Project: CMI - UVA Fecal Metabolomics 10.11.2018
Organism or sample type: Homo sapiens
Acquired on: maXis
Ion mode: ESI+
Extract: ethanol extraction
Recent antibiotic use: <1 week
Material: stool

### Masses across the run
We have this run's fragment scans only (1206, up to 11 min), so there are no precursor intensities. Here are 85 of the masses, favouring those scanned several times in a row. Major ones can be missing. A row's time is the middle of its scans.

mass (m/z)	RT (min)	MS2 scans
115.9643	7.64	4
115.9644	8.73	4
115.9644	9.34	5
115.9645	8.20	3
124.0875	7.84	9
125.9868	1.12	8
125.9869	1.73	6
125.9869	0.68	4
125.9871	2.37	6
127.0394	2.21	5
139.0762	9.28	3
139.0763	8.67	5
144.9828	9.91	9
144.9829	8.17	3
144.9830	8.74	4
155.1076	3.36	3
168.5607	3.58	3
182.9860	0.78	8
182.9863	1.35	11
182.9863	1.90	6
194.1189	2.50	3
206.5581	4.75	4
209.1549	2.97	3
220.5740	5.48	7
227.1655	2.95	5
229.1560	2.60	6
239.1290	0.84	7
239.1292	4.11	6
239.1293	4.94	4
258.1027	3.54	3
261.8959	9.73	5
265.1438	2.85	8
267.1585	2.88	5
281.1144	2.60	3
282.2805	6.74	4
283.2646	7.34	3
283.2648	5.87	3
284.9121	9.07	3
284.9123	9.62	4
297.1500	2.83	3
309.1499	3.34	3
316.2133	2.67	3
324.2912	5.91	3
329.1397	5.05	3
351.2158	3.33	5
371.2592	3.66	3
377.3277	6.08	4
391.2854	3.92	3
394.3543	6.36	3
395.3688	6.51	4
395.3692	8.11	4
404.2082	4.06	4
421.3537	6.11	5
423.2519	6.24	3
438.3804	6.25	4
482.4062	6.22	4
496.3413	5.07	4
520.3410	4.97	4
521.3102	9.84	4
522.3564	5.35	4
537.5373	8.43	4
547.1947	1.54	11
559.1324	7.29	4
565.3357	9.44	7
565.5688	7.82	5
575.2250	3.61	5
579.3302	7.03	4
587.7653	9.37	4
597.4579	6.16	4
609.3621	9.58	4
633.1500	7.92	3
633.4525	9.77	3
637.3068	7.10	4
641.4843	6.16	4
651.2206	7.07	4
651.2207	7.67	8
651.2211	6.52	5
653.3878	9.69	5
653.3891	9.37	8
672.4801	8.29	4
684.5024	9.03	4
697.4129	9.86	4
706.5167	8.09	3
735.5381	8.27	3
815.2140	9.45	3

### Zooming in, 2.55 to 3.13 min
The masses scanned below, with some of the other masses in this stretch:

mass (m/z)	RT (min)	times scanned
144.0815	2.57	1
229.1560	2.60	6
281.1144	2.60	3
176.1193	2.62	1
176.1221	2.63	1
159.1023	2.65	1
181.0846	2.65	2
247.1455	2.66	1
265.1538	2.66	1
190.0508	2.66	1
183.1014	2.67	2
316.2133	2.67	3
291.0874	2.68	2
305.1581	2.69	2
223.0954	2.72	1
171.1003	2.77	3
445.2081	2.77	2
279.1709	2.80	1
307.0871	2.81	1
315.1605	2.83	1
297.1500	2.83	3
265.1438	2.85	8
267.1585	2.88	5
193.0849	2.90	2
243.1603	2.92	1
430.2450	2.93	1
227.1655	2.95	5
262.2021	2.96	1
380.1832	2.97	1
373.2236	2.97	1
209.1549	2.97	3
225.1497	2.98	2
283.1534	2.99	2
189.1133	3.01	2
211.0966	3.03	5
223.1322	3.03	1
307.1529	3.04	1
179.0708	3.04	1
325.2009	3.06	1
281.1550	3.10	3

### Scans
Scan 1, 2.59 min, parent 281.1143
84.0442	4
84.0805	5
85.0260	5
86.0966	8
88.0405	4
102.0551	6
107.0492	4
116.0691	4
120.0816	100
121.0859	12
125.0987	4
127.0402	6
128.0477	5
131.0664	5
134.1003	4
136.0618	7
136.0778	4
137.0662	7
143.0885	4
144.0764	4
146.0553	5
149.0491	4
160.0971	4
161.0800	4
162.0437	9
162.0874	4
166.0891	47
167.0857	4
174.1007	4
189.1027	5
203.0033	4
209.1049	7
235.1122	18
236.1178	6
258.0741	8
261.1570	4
C13H17N2O5+; most likely C13H16N2O5 as [M+H]+. No structure assigned. Confidence 0.98. Likely class: Carboxylic acids and derivatives.
Annotated peaks:
- 84.0805: C5H10N+
- 86.0966: C5H12N+
- 88.0405: C3H6NO2+
- 102.0551: C4H8NO2+
- 120.0816: C8H10N+
- 127.0402: C6H7O3+
- 136.0618: C4H10NO4+
- 160.0971: C7H14NO3+
- 189.1027: C11H13N2O+

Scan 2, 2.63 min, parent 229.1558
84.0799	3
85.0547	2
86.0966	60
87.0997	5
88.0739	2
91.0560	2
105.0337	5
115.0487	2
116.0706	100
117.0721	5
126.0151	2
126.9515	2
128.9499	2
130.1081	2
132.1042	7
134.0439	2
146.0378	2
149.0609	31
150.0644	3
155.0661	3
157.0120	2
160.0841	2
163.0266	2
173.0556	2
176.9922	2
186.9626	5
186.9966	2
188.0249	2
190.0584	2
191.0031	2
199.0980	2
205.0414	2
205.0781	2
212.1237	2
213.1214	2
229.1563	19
C11H21N2O3+; most likely C11H20N2O3 as [M+H]+. No structure assigned. Confidence 0.97. Likely class: Carboxylic acids and derivatives.
Annotated peaks:
- 86.0966: C5H12N+
- 105.0337: C7H5O+
- 116.0706: C5H10NO2+
- 229.1563: C11H21N2O3+ precursor
Chance of each structure for C11H20N2O3 [M+H]+:
- H-Ile-Pro-OH, CCC(C)C(N)C(=O)N1CCCC1C(=O)O, p=0.10
- Leucylproline, CC(C)CC(N)C(=O)N1CCCC1C(=O)O, p=0.06
- other, p=0.84

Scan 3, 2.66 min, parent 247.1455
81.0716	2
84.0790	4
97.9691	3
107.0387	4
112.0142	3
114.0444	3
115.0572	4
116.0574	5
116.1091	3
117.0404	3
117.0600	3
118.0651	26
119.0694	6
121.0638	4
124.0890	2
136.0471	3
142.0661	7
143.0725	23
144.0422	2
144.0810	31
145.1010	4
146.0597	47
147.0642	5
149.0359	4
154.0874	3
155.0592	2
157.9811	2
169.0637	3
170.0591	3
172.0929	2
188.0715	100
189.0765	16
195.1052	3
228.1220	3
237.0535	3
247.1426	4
The ion is C14H19N2O2+. Confidence 1.00. Likely class: Carboxylic acids and derivatives.
Annotated peaks:
- 118.0651: C8H8N+
- 142.0661: C10H8N+
- 143.0725: C10H9N+•
- 144.0810: C10H10N+
- 145.1010: C11H13+
- 146.0597: C9H8NO+
- 188.0715: C11H10NO2+
- 247.1426: C14H19N2O2+ precursor

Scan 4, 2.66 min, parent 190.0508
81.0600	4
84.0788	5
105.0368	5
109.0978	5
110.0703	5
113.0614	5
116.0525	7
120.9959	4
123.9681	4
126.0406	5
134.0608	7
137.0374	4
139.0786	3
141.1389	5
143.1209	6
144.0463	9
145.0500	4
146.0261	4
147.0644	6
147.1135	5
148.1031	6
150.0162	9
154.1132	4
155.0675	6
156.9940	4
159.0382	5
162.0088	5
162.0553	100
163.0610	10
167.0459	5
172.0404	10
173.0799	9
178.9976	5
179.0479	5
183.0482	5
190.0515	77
C10H8NO3+; most likely C10H7NO3 as [M+H]+. No structure assigned. Confidence 0.94.
Annotated peaks:
- 134.0608: C8H8NO+
- 144.0463: C9H6NO+
- 162.0553: C9H8NO2+
- 172.0404: C10H6NO2+
- 190.0515: C10H8NO3+ precursor
Chance of each structure for C10H7NO3 [M+H]+:
- 8-hydroxy-2-quinolinecarboxylic acid, O=C(O)c1ccc2cccc(O)c2n1, p=0.14
- Kynurenic acid, O=C(O)c1cc(=O)c2ccccc2[nH]1, p=0.05
- other, p=0.81

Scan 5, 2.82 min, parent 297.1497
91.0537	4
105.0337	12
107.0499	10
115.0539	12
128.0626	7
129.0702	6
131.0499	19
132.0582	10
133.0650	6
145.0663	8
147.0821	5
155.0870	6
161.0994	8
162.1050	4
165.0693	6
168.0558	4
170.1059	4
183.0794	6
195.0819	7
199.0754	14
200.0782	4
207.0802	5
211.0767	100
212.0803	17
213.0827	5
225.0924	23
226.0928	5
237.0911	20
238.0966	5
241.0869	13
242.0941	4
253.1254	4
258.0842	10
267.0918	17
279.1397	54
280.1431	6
The ion is C19H21O3+. Confidence 1.00.
Annotated peaks:
- 105.0337: C7H5O+
- 107.0499: C7H7O+
- 115.0539: C9H7+
- 129.0702: C10H9+
- 131.0499: C9H7O+
- 133.0650: C9H9O+
- 145.0663: C10H9O+
- 147.0821: C10H11O+
- 155.0870: C12H11+
- 195.0819: C14H11O+
- 199.0754: C13H11O2+
- 207.0802: C15H11O+
- 211.0767: C14H11O2+
- 225.0924: C15H13O2+
- 237.0911: C16H13O2+
- 241.0869: C15H13O3+
- 279.1397: C19H19O2+

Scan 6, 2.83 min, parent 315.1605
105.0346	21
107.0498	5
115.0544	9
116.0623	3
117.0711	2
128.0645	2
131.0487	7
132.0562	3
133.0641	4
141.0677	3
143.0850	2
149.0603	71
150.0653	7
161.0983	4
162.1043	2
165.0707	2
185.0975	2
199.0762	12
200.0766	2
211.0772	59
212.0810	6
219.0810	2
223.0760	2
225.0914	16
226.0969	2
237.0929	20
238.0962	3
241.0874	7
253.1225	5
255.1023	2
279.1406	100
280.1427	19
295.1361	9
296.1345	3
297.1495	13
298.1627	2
The ion is C19H23O4+. Confidence 1.00.
Annotated peaks:
- 105.0346: C7H5O+
- 107.0498: C7H7O+
- 115.0544: C9H7+
- 131.0487: C9H7O+
- 149.0603: C9H9O2+
- 199.0762: C13H11O2+
- 211.0772: C14H11O2+
- 225.0914: C15H13O2+
- 237.0929: C16H13O2+
- 241.0874: C15H13O3+
- 253.1225: C17H17O2+
- 279.1406: C19H19O2+
- 297.1495: C19H21O3+

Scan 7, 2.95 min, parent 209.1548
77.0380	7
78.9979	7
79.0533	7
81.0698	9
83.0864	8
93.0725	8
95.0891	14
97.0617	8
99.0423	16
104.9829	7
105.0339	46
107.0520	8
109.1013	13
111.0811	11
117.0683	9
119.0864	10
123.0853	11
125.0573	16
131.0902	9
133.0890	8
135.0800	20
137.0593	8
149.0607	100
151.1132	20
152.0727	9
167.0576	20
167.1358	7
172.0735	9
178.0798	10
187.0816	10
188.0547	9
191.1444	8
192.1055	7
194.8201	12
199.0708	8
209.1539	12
Ion formula probably C13H21O2+. Some main peaks are unassigned, so the spectrum may be mixed.

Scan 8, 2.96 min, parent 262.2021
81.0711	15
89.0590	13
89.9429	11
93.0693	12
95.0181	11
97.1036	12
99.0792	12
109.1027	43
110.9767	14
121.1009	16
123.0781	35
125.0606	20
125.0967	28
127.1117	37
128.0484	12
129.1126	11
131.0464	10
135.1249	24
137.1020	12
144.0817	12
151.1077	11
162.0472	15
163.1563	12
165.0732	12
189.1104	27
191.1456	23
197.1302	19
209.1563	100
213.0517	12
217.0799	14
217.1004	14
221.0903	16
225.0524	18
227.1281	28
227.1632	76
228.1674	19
Ion formula probably C13H28NO4+.

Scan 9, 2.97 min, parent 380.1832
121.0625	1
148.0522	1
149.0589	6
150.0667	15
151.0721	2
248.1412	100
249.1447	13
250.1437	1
[M+H]+ of C18H25N3O6, probably CCCCCC(=O)Cc1cnc2ccn(C3OC(CO)C(O)C3O)c(=O)n12. Confidence 0.76. Likely class: Pyrimidine nucleosides.
Annotated peaks:
- 150.0667: C7H8N3O+
- 248.1412: C13H18N3O2+ from *n1ccc2ncc(CC(=O)CCCCC)n2c1=O
Chance of each structure for C18H25N3O6 [M+H]+:
- CCCCCC(=O)Cc1cnc2ccn(C3OC(CO)C(O)C3O)c(=O)n12, p=0.76
- other, p=0.24

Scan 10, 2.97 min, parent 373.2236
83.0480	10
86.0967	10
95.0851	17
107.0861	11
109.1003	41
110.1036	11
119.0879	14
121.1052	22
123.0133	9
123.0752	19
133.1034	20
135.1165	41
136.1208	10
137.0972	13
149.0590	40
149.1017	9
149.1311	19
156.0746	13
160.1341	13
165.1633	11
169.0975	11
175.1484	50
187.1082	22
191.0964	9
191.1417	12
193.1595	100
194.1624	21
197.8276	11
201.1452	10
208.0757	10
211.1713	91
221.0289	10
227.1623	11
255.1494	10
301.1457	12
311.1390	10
Precursor loses C6H10O5 to 211.1713, C6H12O6 to 193.1595. Small ions: 107.0861 C8H11+, 86.0967 C5H12N+.

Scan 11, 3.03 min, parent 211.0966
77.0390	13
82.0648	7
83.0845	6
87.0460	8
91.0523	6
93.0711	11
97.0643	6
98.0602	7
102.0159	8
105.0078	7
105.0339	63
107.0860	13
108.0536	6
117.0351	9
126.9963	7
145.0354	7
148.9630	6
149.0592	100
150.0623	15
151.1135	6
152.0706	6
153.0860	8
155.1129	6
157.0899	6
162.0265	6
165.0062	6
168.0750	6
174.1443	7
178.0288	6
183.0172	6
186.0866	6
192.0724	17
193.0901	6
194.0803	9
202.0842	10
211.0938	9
C11H15O4+; most likely C11H14O4 as [M+H]+. No structure assigned. Confidence 0.70.
Annotated peaks:
- 77.0390: C6H5+
- 93.0711: C7H9+
- 97.0643: C6H9O+
- 105.0339: C7H5O+
- 107.0860: C8H11+
- 117.0351: C8H5O+
- 149.0592: C9H9O2+
Chance of each structure for C11H14O4 [M+H]+:
- 2-(2-Hydroxyethoxy)ethyl benzoate, O=C(OCCOCCO)c1ccccc1, p=0.19
- other, p=0.81

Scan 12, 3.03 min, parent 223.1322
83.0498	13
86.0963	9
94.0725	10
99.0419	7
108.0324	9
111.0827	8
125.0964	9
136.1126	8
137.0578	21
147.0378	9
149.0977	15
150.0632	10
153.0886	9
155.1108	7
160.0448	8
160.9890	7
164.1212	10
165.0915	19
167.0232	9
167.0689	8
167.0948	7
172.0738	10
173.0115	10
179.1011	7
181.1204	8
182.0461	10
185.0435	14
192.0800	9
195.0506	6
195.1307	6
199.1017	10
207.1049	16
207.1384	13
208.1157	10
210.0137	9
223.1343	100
Precursor loses C4H8 to 167.0689. Small ions: 149.0977 C10H13O+, 86.0963 C5H12N+. Commonly read as 86.0963 (leucine or isoleucine immonium), though other structures fit.

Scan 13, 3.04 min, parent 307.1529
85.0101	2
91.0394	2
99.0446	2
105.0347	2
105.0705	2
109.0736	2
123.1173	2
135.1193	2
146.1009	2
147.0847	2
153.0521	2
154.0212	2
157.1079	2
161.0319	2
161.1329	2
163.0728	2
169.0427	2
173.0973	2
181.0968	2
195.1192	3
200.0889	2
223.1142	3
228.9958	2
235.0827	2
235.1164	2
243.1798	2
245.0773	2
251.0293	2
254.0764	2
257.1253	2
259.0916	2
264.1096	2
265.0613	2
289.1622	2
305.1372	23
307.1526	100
Ion formula probably C15H24NaO5+. A better scan would help confirm this.

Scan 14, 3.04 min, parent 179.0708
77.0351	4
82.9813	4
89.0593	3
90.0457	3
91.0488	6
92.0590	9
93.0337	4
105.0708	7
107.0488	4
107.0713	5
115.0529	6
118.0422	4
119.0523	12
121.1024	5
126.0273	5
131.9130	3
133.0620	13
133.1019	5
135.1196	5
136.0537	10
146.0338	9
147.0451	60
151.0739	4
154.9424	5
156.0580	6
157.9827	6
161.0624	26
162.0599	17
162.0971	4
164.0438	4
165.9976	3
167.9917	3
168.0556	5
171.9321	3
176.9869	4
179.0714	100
[M+H]+ of C10H10O3; a weak lead is Coniferyl aldehyde, COc1cc(C=CC=O)ccc1O or something close to it.

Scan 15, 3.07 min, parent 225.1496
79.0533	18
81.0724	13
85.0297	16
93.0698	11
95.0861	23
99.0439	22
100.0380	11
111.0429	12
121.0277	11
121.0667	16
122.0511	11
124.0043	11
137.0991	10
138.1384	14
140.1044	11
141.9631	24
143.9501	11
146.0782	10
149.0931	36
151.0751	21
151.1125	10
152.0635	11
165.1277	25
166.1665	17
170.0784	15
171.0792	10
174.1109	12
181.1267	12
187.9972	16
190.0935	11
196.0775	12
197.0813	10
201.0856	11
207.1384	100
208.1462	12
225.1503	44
The ion is C13H21O3+.

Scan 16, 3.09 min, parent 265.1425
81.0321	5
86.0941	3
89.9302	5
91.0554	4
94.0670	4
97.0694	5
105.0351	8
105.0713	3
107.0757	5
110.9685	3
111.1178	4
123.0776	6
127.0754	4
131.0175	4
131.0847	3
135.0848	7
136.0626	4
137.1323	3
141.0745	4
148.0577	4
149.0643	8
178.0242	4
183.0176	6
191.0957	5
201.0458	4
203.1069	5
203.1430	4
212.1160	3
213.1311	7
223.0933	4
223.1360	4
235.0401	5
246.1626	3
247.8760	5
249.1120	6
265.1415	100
Ion formula probably C13H22NaO4+. This ion alone may not settle the call.

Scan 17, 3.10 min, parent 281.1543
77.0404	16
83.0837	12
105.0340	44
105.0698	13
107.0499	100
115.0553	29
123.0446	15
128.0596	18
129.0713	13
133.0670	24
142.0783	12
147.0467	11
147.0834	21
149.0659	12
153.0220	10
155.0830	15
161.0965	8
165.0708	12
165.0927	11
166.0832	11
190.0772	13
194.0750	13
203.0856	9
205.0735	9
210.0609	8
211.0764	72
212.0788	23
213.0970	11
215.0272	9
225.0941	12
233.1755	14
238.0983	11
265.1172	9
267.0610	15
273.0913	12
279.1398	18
The ion is C19H21O2+. Confidence 0.96.
Annotated peaks:
- 105.0340: C7H5O+
- 105.0698: C8H9+
- 107.0499: C7H7O+
- 115.0553: C9H7+
- 123.0446: C7H7O2+
- 129.0713: C10H9+
- 142.0783: C11H10+•
- 161.0965: C11H13O+
- 165.0708: C13H9+
- 165.0927: C10H13O2+
- 190.0772: C15H10+•
- 194.0750: C14H10O+•
- 203.0856: C16H11+
- 211.0764: C14H11O2+
- 238.0983: C16H14O2+•

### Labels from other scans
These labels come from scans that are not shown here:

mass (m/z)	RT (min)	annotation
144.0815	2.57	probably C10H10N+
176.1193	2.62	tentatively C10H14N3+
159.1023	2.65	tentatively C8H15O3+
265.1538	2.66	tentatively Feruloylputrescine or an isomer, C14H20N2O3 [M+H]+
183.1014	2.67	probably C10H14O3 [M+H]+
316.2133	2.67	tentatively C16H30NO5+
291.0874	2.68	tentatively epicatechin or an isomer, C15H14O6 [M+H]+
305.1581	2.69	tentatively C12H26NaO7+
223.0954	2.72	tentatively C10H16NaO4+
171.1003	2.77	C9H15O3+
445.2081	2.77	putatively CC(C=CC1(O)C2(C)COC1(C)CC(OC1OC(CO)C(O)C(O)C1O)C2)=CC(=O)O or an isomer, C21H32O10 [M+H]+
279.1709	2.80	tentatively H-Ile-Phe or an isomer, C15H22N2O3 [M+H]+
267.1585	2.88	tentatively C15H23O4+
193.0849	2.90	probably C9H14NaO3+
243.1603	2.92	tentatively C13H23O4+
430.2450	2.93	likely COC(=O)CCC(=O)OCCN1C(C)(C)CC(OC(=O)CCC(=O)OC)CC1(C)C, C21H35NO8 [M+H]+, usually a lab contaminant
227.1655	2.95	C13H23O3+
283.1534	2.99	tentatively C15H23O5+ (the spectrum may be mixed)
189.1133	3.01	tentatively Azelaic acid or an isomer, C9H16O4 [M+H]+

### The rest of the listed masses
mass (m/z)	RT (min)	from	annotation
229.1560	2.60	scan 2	probably C11H20N2O3 [M+H]+
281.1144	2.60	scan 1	probably C13H16N2O5 [M+H]+
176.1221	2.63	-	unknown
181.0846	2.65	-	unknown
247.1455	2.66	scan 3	C14H19N2O2+
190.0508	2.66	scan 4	probably C10H7NO3 [M+H]+
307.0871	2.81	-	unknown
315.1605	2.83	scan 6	C19H23O4+
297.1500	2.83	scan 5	C19H21O3+
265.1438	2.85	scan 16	tentatively C13H22NaO4+
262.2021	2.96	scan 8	tentatively C13H28NO4+
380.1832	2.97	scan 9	likely CCCCCC(=O)Cc1cnc2ccn(C3OC(CO)C(O)C3O)c(=O)n12, C18H25N3O6 [M+H]+
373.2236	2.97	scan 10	unknown
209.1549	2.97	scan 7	tentatively C13H21O2+ (the spectrum may be mixed)
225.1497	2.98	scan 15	probably C13H21O3+
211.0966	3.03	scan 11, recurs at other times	probably C11H14O4 [M+H]+ (perhaps background, or a peak's tail)
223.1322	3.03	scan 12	unknown
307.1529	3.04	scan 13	tentatively C15H24NaO5+
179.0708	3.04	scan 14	tentatively Coniferyl aldehyde or an isomer, C10H10O3 [M+H]+
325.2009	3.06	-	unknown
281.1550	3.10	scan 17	C19H21O2+